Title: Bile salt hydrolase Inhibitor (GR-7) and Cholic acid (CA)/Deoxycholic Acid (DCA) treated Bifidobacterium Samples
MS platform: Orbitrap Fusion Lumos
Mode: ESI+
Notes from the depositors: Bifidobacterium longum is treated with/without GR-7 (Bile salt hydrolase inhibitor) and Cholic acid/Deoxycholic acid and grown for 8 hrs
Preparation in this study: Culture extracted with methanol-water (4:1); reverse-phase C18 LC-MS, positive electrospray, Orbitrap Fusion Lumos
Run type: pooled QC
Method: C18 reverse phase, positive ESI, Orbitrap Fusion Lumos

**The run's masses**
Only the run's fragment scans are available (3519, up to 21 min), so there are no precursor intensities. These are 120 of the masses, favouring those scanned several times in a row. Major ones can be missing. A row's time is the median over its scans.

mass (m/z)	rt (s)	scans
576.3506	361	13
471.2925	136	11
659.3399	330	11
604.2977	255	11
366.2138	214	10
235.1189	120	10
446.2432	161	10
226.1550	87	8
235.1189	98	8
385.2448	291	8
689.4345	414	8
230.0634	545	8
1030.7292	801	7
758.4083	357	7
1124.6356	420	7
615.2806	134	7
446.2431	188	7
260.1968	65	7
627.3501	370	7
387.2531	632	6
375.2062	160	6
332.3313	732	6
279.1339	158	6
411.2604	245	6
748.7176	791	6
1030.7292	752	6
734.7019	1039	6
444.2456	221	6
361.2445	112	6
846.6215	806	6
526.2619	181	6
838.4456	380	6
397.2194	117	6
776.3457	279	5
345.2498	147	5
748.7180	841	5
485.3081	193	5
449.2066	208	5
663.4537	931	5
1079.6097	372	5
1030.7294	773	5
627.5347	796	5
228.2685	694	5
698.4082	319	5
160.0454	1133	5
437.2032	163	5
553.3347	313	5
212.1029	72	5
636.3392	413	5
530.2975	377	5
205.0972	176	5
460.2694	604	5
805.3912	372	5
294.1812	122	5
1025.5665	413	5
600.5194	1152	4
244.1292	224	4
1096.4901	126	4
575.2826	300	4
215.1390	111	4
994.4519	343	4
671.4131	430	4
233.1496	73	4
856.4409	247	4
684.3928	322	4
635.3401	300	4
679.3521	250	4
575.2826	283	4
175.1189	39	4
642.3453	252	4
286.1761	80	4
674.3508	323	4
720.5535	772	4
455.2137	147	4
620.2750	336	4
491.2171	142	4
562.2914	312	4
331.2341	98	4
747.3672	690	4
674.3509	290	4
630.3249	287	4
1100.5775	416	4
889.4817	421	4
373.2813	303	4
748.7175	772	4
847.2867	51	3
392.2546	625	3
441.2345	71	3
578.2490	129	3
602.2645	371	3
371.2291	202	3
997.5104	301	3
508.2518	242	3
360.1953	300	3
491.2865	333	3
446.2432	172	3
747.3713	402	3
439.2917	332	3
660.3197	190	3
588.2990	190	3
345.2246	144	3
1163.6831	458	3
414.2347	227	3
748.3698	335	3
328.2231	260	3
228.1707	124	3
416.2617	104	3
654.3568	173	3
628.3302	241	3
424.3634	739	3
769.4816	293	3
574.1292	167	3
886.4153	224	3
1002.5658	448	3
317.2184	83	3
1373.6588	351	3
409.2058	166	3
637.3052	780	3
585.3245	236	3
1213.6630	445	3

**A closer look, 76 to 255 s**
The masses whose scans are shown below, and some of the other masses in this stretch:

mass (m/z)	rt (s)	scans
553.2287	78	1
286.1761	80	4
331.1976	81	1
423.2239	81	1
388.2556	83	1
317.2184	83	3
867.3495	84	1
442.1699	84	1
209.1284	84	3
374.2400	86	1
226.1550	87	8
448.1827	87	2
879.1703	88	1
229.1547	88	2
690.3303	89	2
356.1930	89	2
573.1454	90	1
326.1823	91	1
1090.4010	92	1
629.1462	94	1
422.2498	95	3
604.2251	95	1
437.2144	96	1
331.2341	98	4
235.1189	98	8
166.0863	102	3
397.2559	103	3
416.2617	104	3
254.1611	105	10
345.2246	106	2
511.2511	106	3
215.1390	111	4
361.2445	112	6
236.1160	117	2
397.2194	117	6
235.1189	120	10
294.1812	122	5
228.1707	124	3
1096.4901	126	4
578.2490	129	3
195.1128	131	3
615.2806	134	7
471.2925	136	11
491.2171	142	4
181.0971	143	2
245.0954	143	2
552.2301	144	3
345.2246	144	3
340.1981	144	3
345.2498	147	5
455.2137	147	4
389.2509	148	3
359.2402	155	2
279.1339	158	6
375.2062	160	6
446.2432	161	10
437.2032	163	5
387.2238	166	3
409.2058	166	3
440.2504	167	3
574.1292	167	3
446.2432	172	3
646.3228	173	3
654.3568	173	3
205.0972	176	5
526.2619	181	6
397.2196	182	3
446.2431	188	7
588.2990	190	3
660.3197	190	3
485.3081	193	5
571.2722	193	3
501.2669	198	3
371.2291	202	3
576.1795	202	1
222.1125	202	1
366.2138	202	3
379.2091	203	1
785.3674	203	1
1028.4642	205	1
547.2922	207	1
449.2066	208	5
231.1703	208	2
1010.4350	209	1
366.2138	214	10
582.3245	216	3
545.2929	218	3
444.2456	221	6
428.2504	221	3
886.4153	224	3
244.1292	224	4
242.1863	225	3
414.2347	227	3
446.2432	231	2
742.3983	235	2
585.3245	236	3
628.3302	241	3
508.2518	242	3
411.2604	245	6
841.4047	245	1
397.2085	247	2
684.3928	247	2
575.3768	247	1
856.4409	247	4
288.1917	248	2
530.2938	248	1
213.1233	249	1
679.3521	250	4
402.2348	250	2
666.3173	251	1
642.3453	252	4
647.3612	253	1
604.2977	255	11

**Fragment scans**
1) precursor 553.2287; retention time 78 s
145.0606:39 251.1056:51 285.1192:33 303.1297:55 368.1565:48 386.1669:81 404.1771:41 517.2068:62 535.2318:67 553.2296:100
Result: Neutral losses: 2 H2O to 517.2068. Small ions: 145.0606 C5H9N2O3+. Formula: undetermined. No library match.

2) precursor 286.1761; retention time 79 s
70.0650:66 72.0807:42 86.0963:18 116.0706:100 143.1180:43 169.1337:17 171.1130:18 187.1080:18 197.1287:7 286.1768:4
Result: Tentatively Ala-Val-Pro, CC(N)C(=O)NC(C(=O)N1CCCC1C(=O)O)C(C)C or a related isomer (C13H23N3O4, [M+H]+).
Peak assignments:
- m/z 70.0650 C4H8N+
- m/z 72.0807 C4H10N+
- m/z 86.0963 C5H12N+
- m/z 116.0706 C5H10NO2+
- m/z 143.1180 C7H15N2O+
- m/z 169.1337 C9H17N2O+
- m/z 171.1130 C8H15N2O2+
- m/z 187.1080 C8H15N2O3+ (C5H9NO lost)
- m/z 197.1287 C10H17N2O2+ (C3H7NO2 lost)
- m/z 286.1768 C13H24N3O4+ (precursor)

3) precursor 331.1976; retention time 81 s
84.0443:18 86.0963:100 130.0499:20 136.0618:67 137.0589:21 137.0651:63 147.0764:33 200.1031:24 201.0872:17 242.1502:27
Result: Tentatively Ile-Ala-Gln, CCC(C)C(N)C(=O)NC(C)C(=O)NC(CCC(N)=O)C(=O)O or a related isomer (C14H26N4O5, [M+H]+). Class: Polypeptides.
Peak assignments:
- m/z 84.0443 C4H6NO+
- m/z 86.0963 C5H12N+
- m/z 130.0499 C5H8NO3+
- m/z 137.0589 C8H9O2+
- m/z 147.0764 C5H11N2O3+
- m/z 200.1031 C8H14N3O3+
- m/z 201.0872 C8H13N2O4+
- m/z 242.1502 C11H20N3O3+ (C3H7NO2 lost)
Chance of each structure for C14H26N4O5 [M+H]+:
- Ile-Ala-Gln, CCC(C)C(N)C(=O)NC(C)C(=O)NC(CCC(N)=O)C(=O)O, p=0.38
- something else, p=0.62

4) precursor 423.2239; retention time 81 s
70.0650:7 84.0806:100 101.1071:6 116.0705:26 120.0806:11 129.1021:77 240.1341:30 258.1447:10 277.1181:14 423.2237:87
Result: [M+H]+ of C20H30N4O6; probably Glu-Lys-Phe, NCCCCC(NC(=O)C(N)CCC(=O)O)C(=O)NC(Cc1ccccc1)C(=O)O or a near isomer.
Peak assignments:
- m/z 70.0650 C4H8N+
- m/z 84.0806 C5H10N+
- m/z 101.1071 C5H13N2+
- m/z 116.0705 C5H10NO2+
- m/z 120.0806 C8H10N+
- m/z 129.1021 C6H13N2O+
- m/z 240.1341 C11H18N3O3+
- m/z 258.1447 C11H20N3O4+
- m/z 277.1181 C14H17N2O4+
- m/z 423.2237 C20H31N4O6+ (precursor)

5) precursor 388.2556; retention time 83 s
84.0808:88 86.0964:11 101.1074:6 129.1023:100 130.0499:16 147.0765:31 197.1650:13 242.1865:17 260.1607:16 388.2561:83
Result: Ion C17H34N5O5+, likely [M+H]+ of C17H33N5O5; structure open.
Peak assignments:
- m/z 84.0808 C5H10N+
- m/z 86.0964 C5H12N+
- m/z 101.1074 C5H13N2+
- m/z 129.1023 C6H13N2O+
- m/z 130.0499 C5H8NO3+
- m/z 147.0765 C5H11N2O3+
- m/z 197.1650 C11H21N2O+
- m/z 242.1865 C12H24N3O2+
- m/z 260.1607 C11H22N3O4+
- m/z 388.2561 C17H34N5O5+ (precursor)
Chance of each structure for C17H33N5O5 [M+H]+:
- Lys-Leu-Gln, CC(C)CC(NC(=O)C(N)CCCCN)C(=O)NC(CCC(N)=O)C(=O)O, p=0.14
- Lys-Ile-Gln, CCC(C)C(NC(=O)C(N)CCCCN)C(=O)NC(CCC(N)=O)C(=O)O, p=0.04
- something else, p=0.82

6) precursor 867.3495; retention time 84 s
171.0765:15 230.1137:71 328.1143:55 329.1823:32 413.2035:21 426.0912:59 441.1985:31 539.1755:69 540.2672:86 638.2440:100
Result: Small ions: 171.0765 C7H11N2O3+. Formula: undetermined. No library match.

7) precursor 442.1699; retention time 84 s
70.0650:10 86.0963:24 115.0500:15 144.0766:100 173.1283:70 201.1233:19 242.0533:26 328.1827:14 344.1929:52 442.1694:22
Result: Ion formula probably C14H29N5O9P+.
Peak assignments:
- m/z 70.0650 C4H8N+
- m/z 86.0963 C5H12N+
- m/z 115.0500 C4H7N2O2+
- m/z 144.0766 C5H10N3O2+
- m/z 173.1283 C8H17N2O2+
- m/z 201.1233 C9H17N2O3+
- m/z 242.0533 C5H13N3O6P+
- m/z 344.1929 C14H26N5O5+ (H3PO4 lost)
- m/z 442.1694 C14H29N5O9P+ (precursor)

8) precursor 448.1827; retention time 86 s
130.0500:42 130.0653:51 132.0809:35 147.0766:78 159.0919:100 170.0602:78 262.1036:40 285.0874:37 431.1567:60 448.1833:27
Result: [M+H]+ of C20H25N5O7; probably NC(=O)CCC(NC(=O)C(CC(=O)O)NC(=O)C(N)Cc1c[nH]c2ccccc12)C(=O)O or a near isomer.
Peak assignments:
- m/z 130.0500 C5H8NO3+
- m/z 130.0653 C9H8N+
- m/z 132.0809 C9H10N+
- m/z 147.0766 C5H11N2O3+
- m/z 159.0919 C10H11N2+
- m/z 170.0602 C11H8NO+
- m/z 262.1036 C9H16N3O6+
- m/z 285.0874 C15H13N2O4+
- m/z 431.1567 C20H23N4O7+ (NH3 lost)
- m/z 448.1833 C20H26N5O7+ (precursor)

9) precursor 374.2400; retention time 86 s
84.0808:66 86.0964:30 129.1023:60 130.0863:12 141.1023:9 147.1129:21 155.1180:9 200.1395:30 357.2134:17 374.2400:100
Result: Tentatively asparagylleucyllysine, CC(C)CC(NC(=O)C(N)CC(N)=O)C(=O)NC(CCCCN)C(=O)O or a related isomer (C16H31N5O5, [M+H]+). Class: Polypeptides.
Peak assignments:
- m/z 84.0808 C5H10N+
- m/z 86.0964 C5H12N+
- m/z 129.1023 C6H13N2O+
- m/z 130.0863 C6H12NO2+
- m/z 141.1023 C7H13N2O+
- m/z 147.1129 C6H15N2O2+
- m/z 155.1180 C8H15N2O+
- m/z 200.1395 C9H18N3O2+
- m/z 357.2134 C16H29N4O5+ (NH3 lost)
- m/z 374.2400 C16H32N5O5+ (precursor)
Chance of each structure for C16H31N5O5 [M+H]+:
- asparagylleucyllysine, CC(C)CC(NC(=O)C(N)CC(N)=O)C(=O)NC(CCCCN)C(=O)O, p=0.20
- asparagylisoleucyllysine, CCC(C)C(NC(=O)C(N)CC(N)=O)C(=O)NC(CCCCN)C(=O)O, p=0.07
- something else, p=0.73

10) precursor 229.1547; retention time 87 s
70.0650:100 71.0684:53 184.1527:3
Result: Ion C11H21N2O3+, likely [M+H]+ of C11H20N2O3; structure open. Class: Carboxylic acids and derivatives.
Peak assignments:
- m/z 70.0650 C4H8N+
Chance of each structure for C11H20N2O3 [M+H]+:
- Pro-ile, CCC(C)C(NC(=O)C1CCCN1)C(=O)O, p=0.15
- something else, p=0.85

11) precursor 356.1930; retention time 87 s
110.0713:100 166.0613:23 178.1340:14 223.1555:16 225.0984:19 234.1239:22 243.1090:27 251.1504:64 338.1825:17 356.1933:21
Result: Tentatively CC(C)CC(N)C(=O)NC(Cc1cnc[nH]1)C(=O)NC(CO)C(=O)O or a related isomer (C15H25N5O5, [M+H]+).
Peak assignments:
- m/z 110.0713 C5H8N3+
- m/z 166.0613 C7H8N3O2+
- m/z 178.1340 C10H16N3+
- m/z 223.1555 C11H19N4O+
- m/z 225.0984 C9H13N4O3+
- m/z 234.1239 C12H16N3O2+
- m/z 243.1090 C9H15N4O4+
- m/z 251.1504 C12H19N4O2+
- m/z 338.1825 C15H24N5O4+ (H2O lost)
- m/z 356.1933 C15H26N5O5+ (precursor)
Chance of each structure for C15H25N5O5 [M+H]+:
- CC(C)CC(N)C(=O)NC(Cc1cnc[nH]1)C(=O)NC(CO)C(=O)O, p=0.24
- something else, p=0.76

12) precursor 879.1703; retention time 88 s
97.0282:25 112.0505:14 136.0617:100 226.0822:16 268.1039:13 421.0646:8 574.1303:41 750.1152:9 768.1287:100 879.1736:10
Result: Small ions: 136.0617 C5H6N5+, 112.0505 C4H6N3O+, 97.0282 C5H5O2+. Formula: undetermined. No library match.

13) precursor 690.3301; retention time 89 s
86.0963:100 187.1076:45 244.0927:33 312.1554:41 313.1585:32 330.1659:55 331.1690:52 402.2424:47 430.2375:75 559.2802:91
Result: Ion C28H48N7O13+, likely [M+H]+ of C28H47N7O13; structure open. This scan alone may not settle the call.
Peak assignments:
- m/z 86.0963 C5H12N+
- m/z 187.1076 C8H15N2O3+
- m/z 244.0927 C9H14N3O5+
- m/z 312.1554 C14H22N3O5+
- m/z 313.1585 C23H21O+
- m/z 330.1659 C14H24N3O6+
- m/z 331.1690 C23H23O2+

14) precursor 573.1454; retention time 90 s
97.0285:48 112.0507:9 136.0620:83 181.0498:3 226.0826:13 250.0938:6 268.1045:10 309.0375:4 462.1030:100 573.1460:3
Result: Ion C19H26N8O11P+, likely [M+H]+ of C19H25N8O11P; structure open.
Peak assignments:
- m/z 97.0285 C5H5O2+
- m/z 112.0507 C4H6N3O+
- m/z 136.0620 C5H6N5+
- m/z 250.0938 C10H12N5O3+
- m/z 268.1045 C10H14N5O4+
- m/z 573.1460 C19H26N8O11P+ (precursor)
Chance of each structure for C19H25N8O11P [M+H]+:
- Nc1ccn(C2OC(COP(=O)(O)OC3C(CO)OC(n4cnc5c(N)ncnc54)C3O)C(O)C2O)c(=O)n1, p=0.17
- Nc1ccn(C2OC(COP(=O)(O)OC3C(O)C(CO)OC3n3cnc4c(N)ncnc43)C(O)C2O)c(=O)n1, p=0.15
- Nc1ccn(C2OC(CO)C(O)C2OP(=O)(O)OCC2OC(n3cnc4c(N)ncnc43)C(O)C2O)c(=O)n1, p=0.13
- CpA, Nc1ccn(C2OC(CO)C(OP(=O)(O)OCC3OC(n4cnc5c(N)ncnc54)C(O)C3O)C2O)c(=O)n1, p=0.05
- something else, p=0.50

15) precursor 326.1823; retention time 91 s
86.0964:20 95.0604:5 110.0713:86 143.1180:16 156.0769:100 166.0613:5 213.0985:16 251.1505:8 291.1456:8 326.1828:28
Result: Tentatively CCC(C)C(NC(=O)CN)C(=O)NC(Cc1cnc[nH]1)C(=O)O or a related isomer (C14H23N5O4, [M+H]+).
Peak assignments:
- m/z 86.0964 C5H12N+
- m/z 95.0604 C5H7N2+
- m/z 110.0713 C5H8N3+
- m/z 143.1180 C7H15N2O+
- m/z 156.0769 C6H10N3O2+
- m/z 166.0613 C7H8N3O2+
- m/z 213.0985 C8H13N4O3+
- m/z 251.1505 C12H19N4O2+ (C2H5NO2 lost)
- m/z 291.1456 C14H19N4O3+ (H2O + NH3 lost)
- m/z 326.1828 C14H24N5O4+ (precursor)
Chance of each structure for C14H23N5O4 [M+H]+:
- CCC(C)C(NC(=O)CN)C(=O)NC(Cc1cnc[nH]1)C(=O)O, p=0.38
- CC(C)CC(NC(=O)CN)C(=O)NC(Cc1cnc[nH]1)C(=O)O, p=0.05
- something else, p=0.57

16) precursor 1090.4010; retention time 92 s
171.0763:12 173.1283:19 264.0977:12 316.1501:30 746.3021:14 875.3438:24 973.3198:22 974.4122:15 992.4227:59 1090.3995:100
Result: Neutral losses: H3PO4 to 992.4227. Small ions: 173.1283 C8H17N2O2+, 171.0763 C7H11N2O3+. Formula: undetermined. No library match.

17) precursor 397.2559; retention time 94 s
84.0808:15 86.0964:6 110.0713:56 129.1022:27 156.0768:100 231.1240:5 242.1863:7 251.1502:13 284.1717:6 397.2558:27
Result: Tentatively CC(C)CC(NC(=O)C(Cc1cnc[nH]1)NC(=O)C(N)CCCCN)C(=O)O or a related isomer (C18H32N6O4, [M+H]+).
Peak assignments:
- m/z 84.0808 C5H10N+
- m/z 86.0964 C5H12N+
- m/z 110.0713 C5H8N3+
- m/z 129.1022 C6H13N2O+
- m/z 156.0768 C6H10N3O2+
- m/z 242.1863 C12H24N3O2+
- m/z 251.1502 C12H19N4O2+
- m/z 284.1717 C12H22N5O3+
- m/z 397.2558 C18H33N6O4+ (precursor)

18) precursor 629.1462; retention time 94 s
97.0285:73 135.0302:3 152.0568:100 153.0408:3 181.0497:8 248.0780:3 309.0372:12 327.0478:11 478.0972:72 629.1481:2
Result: Ion C20H26N10O12P+, likely [M+H]+ of C20H25N10O12P; structure open. Class: Purine nucleotides.
Peak assignments:
- m/z 97.0285 C5H5O2+
- m/z 152.0568 C5H6N5O+
- m/z 181.0497 C9H9O4+
- m/z 629.1481 C20H26N10O12P+ (precursor)
Chance of each structure for C20H25N10O12P [M+H]+:
- Nc1nc2c(ncn2C2OC(COP(=O)(O)OC3C(CO)OC(n4cnc5c(=O)[nH]c(N)nc54)C3O)C(O)C2O)c(=O)[nH]1, p=0.26
- Nc1nc2c(ncn2C2OC(COP(=O)(O)OC3C(O)C(CO)OC3n3cnc4c(=O)[nH]c(N)nc43)C(O)C2O)c(=O)[nH]1, p=0.15
- Nc1nc2c(ncn2C2OC(COP(=O)(O)OCC3OC(n4cnc5c(=O)[nH]c(N)nc54)C(O)C3O)C(O)C2O)c(=O)[nH]1, p=0.09
- something else, p=0.50

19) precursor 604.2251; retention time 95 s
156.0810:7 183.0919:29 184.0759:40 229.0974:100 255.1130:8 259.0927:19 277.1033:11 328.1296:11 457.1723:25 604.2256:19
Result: Small ions: 156.0810 C11H10N+. Formula: undetermined. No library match.

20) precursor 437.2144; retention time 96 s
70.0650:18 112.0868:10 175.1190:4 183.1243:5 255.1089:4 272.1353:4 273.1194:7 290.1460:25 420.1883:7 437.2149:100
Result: Tentatively Arg-Asp-Phe, NC(N)=NCCCC(N)C(=O)NC(CC(=O)O)C(=O)NC(Cc1ccccc1)C(=O)O or a related isomer (C19H28N6O6, [M+H]+).
Peak assignments:
- m/z 70.0650 C4H8N+
- m/z 112.0868 C5H10N3+
- m/z 175.1190 C6H15N4O2+
- m/z 183.1243 C8H15N4O+
- m/z 255.1089 C10H15N4O4+
- m/z 272.1353 C10H18N5O4+
- m/z 273.1194 C10H17N4O5+
- m/z 290.1460 C10H20N5O5+
- m/z 420.1883 C19H26N5O6+ (NH3 lost)
- m/z 437.2149 C19H29N6O6+ (precursor)

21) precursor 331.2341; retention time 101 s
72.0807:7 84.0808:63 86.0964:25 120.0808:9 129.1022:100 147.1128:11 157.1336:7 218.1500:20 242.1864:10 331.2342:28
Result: Tentatively Lys-Ala-Leu, CC(C)CC(NC(=O)C(C)NC(=O)C(N)CCCCN)C(=O)O or a related isomer (C15H30N4O4, [M+H]+).
Peak assignments:
- m/z 72.0807 C4H10N+
- m/z 84.0808 C5H10N+
- m/z 86.0964 C5H12N+
- m/z 120.0808 C8H10N+
- m/z 129.1022 C6H13N2O+
- m/z 147.1128 C6H15N2O2+
- m/z 157.1336 C8H17N2O+
- m/z 218.1500 C9H20N3O3+
- m/z 242.1864 C12H24N3O2+ (C3H7NO2 lost)
- m/z 331.2342 C15H31N4O4+ (precursor)

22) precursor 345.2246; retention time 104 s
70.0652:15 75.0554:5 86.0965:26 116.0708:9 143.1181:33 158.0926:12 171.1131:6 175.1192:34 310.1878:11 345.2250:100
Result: Tentatively Gly-Ile-Arg, CCC(C)C(NC(=O)CN)C(=O)NC(CCCN=C(N)N)C(=O)O or a related isomer (C14H28N6O4, [M+H]+).
Peak assignments:
- m/z 70.0652 C4H8N+
- m/z 75.0554 C2H7N2O+
- m/z 86.0965 C5H12N+
- m/z 116.0708 C5H10NO2+
- m/z 143.1181 C7H15N2O+
- m/z 158.0926 C6H12N3O2+
- m/z 171.1131 C8H15N2O2+
- m/z 175.1192 C6H15N4O2+
- m/z 310.1878 C14H24N5O3+ (H2O + NH3 lost)
- m/z 345.2250 C14H29N6O4+ (precursor)

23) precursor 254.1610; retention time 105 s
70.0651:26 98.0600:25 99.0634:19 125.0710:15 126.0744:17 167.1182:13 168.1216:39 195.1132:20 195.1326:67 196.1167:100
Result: Ion formula probably C11H20N5O2+. Much of the strong signal is not assigned to this ion.

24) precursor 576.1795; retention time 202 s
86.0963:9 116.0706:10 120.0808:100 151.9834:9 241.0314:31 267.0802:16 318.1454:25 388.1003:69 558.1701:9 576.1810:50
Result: Small ions: 120.0808 C8H10N+, 116.0706 C5H10NO2+, 86.0963 C5H12N+. Candidate ion formulas, none certain: C30H30N3O7S+ 0.42. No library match.

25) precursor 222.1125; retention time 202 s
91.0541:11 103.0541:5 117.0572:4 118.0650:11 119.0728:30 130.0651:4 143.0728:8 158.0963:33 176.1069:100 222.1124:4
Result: [M+H]+ of C12H15NO3; best candidate, uncertain: 2-(2-oxopropylamino)-3-phenylpropanoic acid, CC(=O)CNC(Cc1ccccc1)C(=O)O.
Peak assignments:
- m/z 91.0541 C7H7+
- m/z 103.0541 C8H7+
- m/z 118.0650 C8H8N+
- m/z 119.0728 C8H9N+•
- m/z 130.0651 C9H8N+ (C3H8O3 lost)
- m/z 158.0963 C11H12N+ (CH2O2 + H2O lost)
- m/z 176.1069 C11H14NO+ (CH2O2 lost)
- m/z 222.1124 C12H16NO3+ (precursor)
Chance of each structure for C12H15NO3 [M+H]+:
- 2-(2-oxopropylamino)-3-phenylpropanoic acid, CC(=O)CNC(Cc1ccccc1)C(=O)O, p=0.65
- something else, p=0.35

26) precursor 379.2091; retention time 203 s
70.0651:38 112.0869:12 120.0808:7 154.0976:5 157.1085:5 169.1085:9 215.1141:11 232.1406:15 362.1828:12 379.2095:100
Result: Tentatively Arg-Gly-Phe, NC(N)=NCCCC(N)C(=O)NCC(=O)NC(Cc1ccccc1)C(=O)O or a related isomer (C17H26N6O4, [M+H]+).
Peak assignments:
- m/z 70.0651 C4H8N+
- m/z 112.0869 C5H10N3+
- m/z 120.0808 C8H10N+
- m/z 154.0976 C7H12N3O+
- m/z 157.1085 C6H13N4O+
- m/z 169.1085 C7H13N4O+
- m/z 215.1141 C8H15N4O3+
- m/z 232.1406 C8H18N5O3+
- m/z 362.1828 C17H24N5O4+ (NH3 lost)
- m/z 379.2095 C17H27N6O4+ (precursor)

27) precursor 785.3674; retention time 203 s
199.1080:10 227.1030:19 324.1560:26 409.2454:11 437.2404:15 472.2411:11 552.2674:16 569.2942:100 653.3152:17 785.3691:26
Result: Ion C33H53N8O14+, likely [M+H]+ of C33H52N8O14; structure open.
Peak assignments:
- m/z 199.1080 C9H15N2O3+
- m/z 785.3691 C33H53N8O14+ (precursor)

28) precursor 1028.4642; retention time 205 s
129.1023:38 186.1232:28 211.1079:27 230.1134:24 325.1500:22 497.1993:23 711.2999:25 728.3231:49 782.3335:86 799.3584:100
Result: Small ions: 129.1023 C6H13N2O+. Formula: undetermined. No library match.

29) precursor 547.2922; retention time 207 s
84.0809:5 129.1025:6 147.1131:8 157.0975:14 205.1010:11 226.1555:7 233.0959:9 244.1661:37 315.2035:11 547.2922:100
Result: Small ions: 157.0975 C7H13N2O2+, 147.1131 C6H15N2O2+, 129.1025 C6H13N2O+, 84.0809 C5H10N+. Formula: undetermined. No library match.

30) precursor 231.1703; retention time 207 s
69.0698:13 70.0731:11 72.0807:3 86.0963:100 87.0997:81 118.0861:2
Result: Tentatively H-Ile-Val-OH, CCC(C)C(N)C(=O)NC(C(=O)O)C(C)C or a related isomer (C11H22N2O3, [M+H]+). Class: Carboxylic acids and derivatives.
Peak assignments:
- m/z 69.0698 C5H9+
- m/z 86.0963 C5H12N+
Chance of each structure for C11H22N2O3 [M+H]+:
- H-Ile-Val-OH, CCC(C)C(N)C(=O)NC(C(=O)O)C(C)C, p=0.10
- something else, p=0.90

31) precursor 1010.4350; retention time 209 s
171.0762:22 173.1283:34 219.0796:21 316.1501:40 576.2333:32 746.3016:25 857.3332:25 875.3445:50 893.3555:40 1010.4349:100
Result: Small ions: 173.1283 C8H17N2O2+, 171.0762 C7H11N2O3+. Formula: undetermined. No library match.

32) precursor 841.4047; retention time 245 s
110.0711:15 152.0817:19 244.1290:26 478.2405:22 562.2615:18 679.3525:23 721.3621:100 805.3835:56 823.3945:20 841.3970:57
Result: Neutral losses: H2O to 823.3945, 2 H2O to 805.3835, C6H10O5 to 679.3525. Small ions: 152.0817 C7H10N3O+, 110.0711 C5H8N3+. Formula: undetermined. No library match.

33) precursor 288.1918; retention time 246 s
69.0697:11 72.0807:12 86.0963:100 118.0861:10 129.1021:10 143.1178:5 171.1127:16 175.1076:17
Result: Tentatively Ile-Gly-Val, CCC(C)C(N)C(=O)NCC(=O)NC(C(=O)O)C(C)C or a related isomer (C13H25N3O4, [M+H]+).
Peak assignments:
- m/z 69.0697 C5H9+
- m/z 72.0807 C4H10N+
- m/z 86.0963 C5H12N+
- m/z 118.0861 C5H12NO2+
- m/z 129.1021 C6H13N2O+
- m/z 143.1178 C7H15N2O+
- m/z 171.1127 C8H15N2O2+
- m/z 175.1076 C7H15N2O3+

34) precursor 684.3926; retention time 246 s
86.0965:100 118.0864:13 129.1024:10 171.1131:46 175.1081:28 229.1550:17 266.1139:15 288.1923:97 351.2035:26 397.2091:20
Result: Small ions: 171.1131 C8H15N2O2+, 129.1024 C6H13N2O+, 118.0864 C5H12NO2+, 86.0965 C5H12N+. Formula: undetermined. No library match.

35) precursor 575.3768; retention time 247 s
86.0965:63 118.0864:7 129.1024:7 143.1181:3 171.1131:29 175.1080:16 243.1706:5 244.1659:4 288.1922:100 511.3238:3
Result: Appears at about the same time as scan 33, and together they fit one molecule, C13H25N3O4, as [M+H]+ there and [2M+H]+ here. So this ion is probably C26H51N6O8+.
Peak assignments:
- m/z 86.0965 C5H12N+
- m/z 118.0864 C5H12NO2+
- m/z 129.1024 C6H13N2O+
- m/z 171.1131 C8H15N2O2+
- m/z 175.1080 C7H15N2O3+
- m/z 243.1706 C12H23N2O3+
- m/z 288.1922 C13H26N3O4+

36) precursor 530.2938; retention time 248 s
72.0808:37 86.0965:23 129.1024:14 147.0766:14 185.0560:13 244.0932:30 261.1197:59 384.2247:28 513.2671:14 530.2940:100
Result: Tentatively CCC(C)C(N)C(=O)NCC(=O)NC(C(=O)NC(CC(N)=O)C(=O)NC(CCC(N)=O)C(=O)O)C(C)C or a related isomer (C22H39N7O8, [M+H]+). Class: Polypeptides.
Peak assignments:
- m/z 72.0808 C4H10N+
- m/z 86.0965 C5H12N+
- m/z 129.1024 C6H13N2O+
- m/z 147.0766 C5H11N2O3+
- m/z 261.1197 C9H17N4O5+
- m/z 384.2247 C17H30N5O5+
- m/z 513.2671 C22H37N6O8+ (NH3 lost)
- m/z 530.2940 C22H40N7O8+ (precursor)
Chance of each structure for C22H39N7O8 [M+H]+:
- CCC(C)C(N)C(=O)NCC(=O)NC(C(=O)NC(CC(N)=O)C(=O)NC(CCC(N)=O)C(=O)O)C(C)C, p=0.11
- CC(C)CC(N)C(=O)NCC(=O)NC(C(=O)NC(CC(N)=O)C(=O)NC(CCC(N)=O)C(=O)O)C(C)C (in silico), p=0.03
- something else, p=0.86

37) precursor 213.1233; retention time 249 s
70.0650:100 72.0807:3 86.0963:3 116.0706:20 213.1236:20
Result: Tentatively Pro-Pro, O=C(O)C1CCCN1C(=O)C1CCCN1 or a related isomer (C10H16N2O3, [M+H]+).
Peak assignments:
- m/z 70.0650 C4H8N+
- m/z 116.0706 C5H10NO2+ (C5H7NO lost)
- m/z 213.1236 C10H17N2O3+ (precursor)

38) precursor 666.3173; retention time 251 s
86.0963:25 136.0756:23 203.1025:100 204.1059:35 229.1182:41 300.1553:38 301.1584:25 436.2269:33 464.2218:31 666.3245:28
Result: Ion formula probably C30H45N6O11+. What was isolated is the M+1 isotope of that ion.

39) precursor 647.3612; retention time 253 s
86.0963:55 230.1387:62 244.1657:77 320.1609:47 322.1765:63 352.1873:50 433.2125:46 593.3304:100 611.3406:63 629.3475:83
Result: Neutral losses: 2 H2O to 611.3406, 3 H2O to 593.3304. Small ions: 86.0963 C5H12N+. Formula: undetermined. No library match.

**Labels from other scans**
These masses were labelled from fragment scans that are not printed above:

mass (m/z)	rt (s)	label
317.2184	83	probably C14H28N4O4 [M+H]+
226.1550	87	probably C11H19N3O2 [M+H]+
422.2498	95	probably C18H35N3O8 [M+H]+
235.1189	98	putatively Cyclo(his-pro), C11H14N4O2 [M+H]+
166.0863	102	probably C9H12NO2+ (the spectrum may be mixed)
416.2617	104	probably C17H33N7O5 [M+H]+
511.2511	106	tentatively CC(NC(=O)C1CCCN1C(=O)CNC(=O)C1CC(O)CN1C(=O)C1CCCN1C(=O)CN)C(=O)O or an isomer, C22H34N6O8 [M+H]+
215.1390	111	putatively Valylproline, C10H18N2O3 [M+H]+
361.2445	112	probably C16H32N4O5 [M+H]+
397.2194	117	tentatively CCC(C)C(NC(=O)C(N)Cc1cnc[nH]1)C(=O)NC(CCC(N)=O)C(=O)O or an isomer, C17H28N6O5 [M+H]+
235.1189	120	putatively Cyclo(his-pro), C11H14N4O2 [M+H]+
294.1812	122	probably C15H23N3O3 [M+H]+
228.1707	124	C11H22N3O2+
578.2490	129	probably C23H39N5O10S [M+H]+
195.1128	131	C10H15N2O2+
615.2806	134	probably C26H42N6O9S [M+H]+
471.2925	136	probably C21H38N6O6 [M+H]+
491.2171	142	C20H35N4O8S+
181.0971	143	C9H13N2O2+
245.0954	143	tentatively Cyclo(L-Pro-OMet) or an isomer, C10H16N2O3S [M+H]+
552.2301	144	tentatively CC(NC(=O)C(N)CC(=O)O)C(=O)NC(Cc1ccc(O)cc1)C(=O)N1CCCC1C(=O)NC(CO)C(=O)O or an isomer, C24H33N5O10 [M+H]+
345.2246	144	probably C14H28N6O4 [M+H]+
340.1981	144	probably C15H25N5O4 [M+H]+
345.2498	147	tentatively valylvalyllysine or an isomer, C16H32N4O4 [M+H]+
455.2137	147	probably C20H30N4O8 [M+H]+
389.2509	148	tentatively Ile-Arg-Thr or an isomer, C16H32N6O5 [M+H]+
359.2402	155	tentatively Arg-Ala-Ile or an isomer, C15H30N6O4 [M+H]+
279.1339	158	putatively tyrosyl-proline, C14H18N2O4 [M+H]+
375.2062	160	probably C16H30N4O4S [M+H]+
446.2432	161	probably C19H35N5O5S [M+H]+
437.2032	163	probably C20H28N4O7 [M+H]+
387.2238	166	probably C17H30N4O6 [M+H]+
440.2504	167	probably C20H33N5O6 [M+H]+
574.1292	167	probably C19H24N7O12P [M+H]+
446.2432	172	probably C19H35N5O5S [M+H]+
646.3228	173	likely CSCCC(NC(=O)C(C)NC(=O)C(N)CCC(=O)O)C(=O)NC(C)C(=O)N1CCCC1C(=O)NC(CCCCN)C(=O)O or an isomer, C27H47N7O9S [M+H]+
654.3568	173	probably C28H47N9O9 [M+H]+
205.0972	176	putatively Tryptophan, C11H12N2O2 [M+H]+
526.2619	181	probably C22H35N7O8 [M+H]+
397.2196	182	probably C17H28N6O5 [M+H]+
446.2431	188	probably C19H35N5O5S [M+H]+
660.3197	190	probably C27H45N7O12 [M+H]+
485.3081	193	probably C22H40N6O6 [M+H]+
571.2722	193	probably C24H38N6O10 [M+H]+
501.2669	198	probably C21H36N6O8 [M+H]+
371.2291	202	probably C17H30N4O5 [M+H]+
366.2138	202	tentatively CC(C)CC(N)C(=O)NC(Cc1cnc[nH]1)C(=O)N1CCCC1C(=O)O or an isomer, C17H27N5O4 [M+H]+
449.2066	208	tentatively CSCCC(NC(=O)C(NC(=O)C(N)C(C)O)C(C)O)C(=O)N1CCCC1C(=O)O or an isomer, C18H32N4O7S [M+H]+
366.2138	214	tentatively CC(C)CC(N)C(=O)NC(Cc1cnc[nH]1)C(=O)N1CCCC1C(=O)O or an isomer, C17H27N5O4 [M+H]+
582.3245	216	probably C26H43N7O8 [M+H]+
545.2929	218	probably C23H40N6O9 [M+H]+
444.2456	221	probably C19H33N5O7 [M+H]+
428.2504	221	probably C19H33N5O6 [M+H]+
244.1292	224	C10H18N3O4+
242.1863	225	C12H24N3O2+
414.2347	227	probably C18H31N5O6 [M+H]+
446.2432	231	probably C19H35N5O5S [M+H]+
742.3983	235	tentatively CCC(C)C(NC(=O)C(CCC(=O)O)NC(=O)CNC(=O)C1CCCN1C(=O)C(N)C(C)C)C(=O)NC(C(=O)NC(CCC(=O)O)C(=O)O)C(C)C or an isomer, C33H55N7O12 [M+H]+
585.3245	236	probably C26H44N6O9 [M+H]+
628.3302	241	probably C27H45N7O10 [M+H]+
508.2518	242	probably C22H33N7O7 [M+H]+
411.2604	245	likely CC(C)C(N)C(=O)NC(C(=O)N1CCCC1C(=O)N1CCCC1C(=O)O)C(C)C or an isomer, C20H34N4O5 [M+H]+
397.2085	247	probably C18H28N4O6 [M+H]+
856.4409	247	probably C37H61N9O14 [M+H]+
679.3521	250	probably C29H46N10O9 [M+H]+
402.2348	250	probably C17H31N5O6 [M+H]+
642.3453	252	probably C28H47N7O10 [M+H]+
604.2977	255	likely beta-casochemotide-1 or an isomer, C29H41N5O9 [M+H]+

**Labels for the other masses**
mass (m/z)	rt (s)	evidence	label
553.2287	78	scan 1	unassigned
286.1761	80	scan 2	tentatively Ala-Val-Pro or an isomer, C13H23N3O4 [M+H]+
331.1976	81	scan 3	tentatively Ile-Ala-Gln or an isomer, C14H26N4O5 [M+H]+
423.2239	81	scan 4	likely Glu-Lys-Phe or an isomer, C20H30N4O6 [M+H]+
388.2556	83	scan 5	probably C17H33N5O5 [M+H]+
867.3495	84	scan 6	unassigned
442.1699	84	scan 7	tentatively C14H29N5O9P+
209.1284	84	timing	probably [M+H-NH3]+ of the molecule that gives 226.1550 (C11H19N3O2)
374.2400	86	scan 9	tentatively asparagylleucyllysine or an isomer, C16H31N5O5 [M+H]+
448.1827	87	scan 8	likely NC(=O)CCC(NC(=O)C(CC(=O)O)NC(=O)C(N)Cc1c[nH]c2ccccc12)C(=O)O or an isomer, C20H25N5O7 [M+H]+
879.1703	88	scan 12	unassigned
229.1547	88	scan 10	probably C11H20N2O3 [M+H]+
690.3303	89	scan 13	probably C28H47N7O13 [M+H]+
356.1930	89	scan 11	tentatively CC(C)CC(N)C(=O)NC(Cc1cnc[nH]1)C(=O)NC(CO)C(=O)O or an isomer, C15H25N5O5 [M+H]+
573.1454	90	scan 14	probably C19H25N8O11P [M+H]+
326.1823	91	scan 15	tentatively CCC(C)C(NC(=O)CN)C(=O)NC(Cc1cnc[nH]1)C(=O)O or an isomer, C14H23N5O4 [M+H]+
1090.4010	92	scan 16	unassigned
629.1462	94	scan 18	probably C20H25N10O12P [M+H]+
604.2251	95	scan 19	unassigned
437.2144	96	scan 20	tentatively Arg-Asp-Phe or an isomer, C19H28N6O6 [M+H]+
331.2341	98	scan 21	tentatively Lys-Ala-Leu or an isomer, C15H30N4O4 [M+H]+
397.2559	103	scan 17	tentatively CC(C)CC(NC(=O)C(Cc1cnc[nH]1)NC(=O)C(N)CCCCN)C(=O)O or an isomer, C18H32N6O4 [M+H]+
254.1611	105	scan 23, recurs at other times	tentatively C11H20N5O2+ (the spectrum may be mixed) (perhaps background, or a peak's tail)
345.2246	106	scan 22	tentatively Gly-Ile-Arg or an isomer, C14H28N6O4 [M+H]+
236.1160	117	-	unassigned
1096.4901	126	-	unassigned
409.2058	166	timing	probably [M+Na]+ of the molecule that gives 387.2238 (C17H30N4O6)
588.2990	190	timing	probably [M+NH4]+ of the molecule that gives 571.2722 (C24H38N6O10)
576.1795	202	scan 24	unassigned
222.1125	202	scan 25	tentatively 2-(2-oxopropylamino)-3-phenylpropanoic acid, C12H15NO3 [M+H]+
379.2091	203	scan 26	tentatively Arg-Gly-Phe or an isomer, C17H26N6O4 [M+H]+
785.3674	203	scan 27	probably C33H52N8O14 [M+H]+
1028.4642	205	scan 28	unassigned
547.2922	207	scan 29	unassigned
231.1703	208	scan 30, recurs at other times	tentatively H-Ile-Val-OH or an isomer, C11H22N2O3 [M+H]+ (perhaps background, or a peak's tail)
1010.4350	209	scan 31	unassigned
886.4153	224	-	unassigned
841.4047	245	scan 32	unassigned
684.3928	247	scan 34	unassigned
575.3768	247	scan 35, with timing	probably [2M+H]+ of the molecule that gives 288.1917 (tentatively Ile-Gly-Val or an isomer)
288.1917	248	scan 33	tentatively Ile-Gly-Val or an isomer, C13H25N3O4 [M+H]+
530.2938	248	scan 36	tentatively CCC(C)C(N)C(=O)NCC(=O)NC(C(=O)NC(CC(N)=O)C(=O)NC(CCC(N)=O)C(=O)O)C(C)C or an isomer, C22H39N7O8 [M+H]+
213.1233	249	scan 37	tentatively Pro-Pro or an isomer, C10H16N2O3 [M+H]+
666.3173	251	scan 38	perhaps an isotope peak of C30H45N6O11+
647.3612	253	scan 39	unassigned

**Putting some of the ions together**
- At 87 s, 2 masses probably come from one molecule, C11H19N3O2: 226.1550 [M+H]+ and 209.1284 [M+H-NH3]+.
- At 166 s, 2 masses probably come from one molecule, C17H30N4O6: 387.2238 [M+H]+ and 409.2058 [M+Na]+.
- At 193 s, 2 masses probably come from one molecule, C24H38N6O10: 571.2722 [M+H]+ and 588.2990 [M+NH4]+.
- At 248 s, 2 masses probably come from one molecule, tentatively Ile-Gly-Val or an isomer (C13H25N3O4): 288.1917 [M+H]+ and 575.3768 [2M+H]+.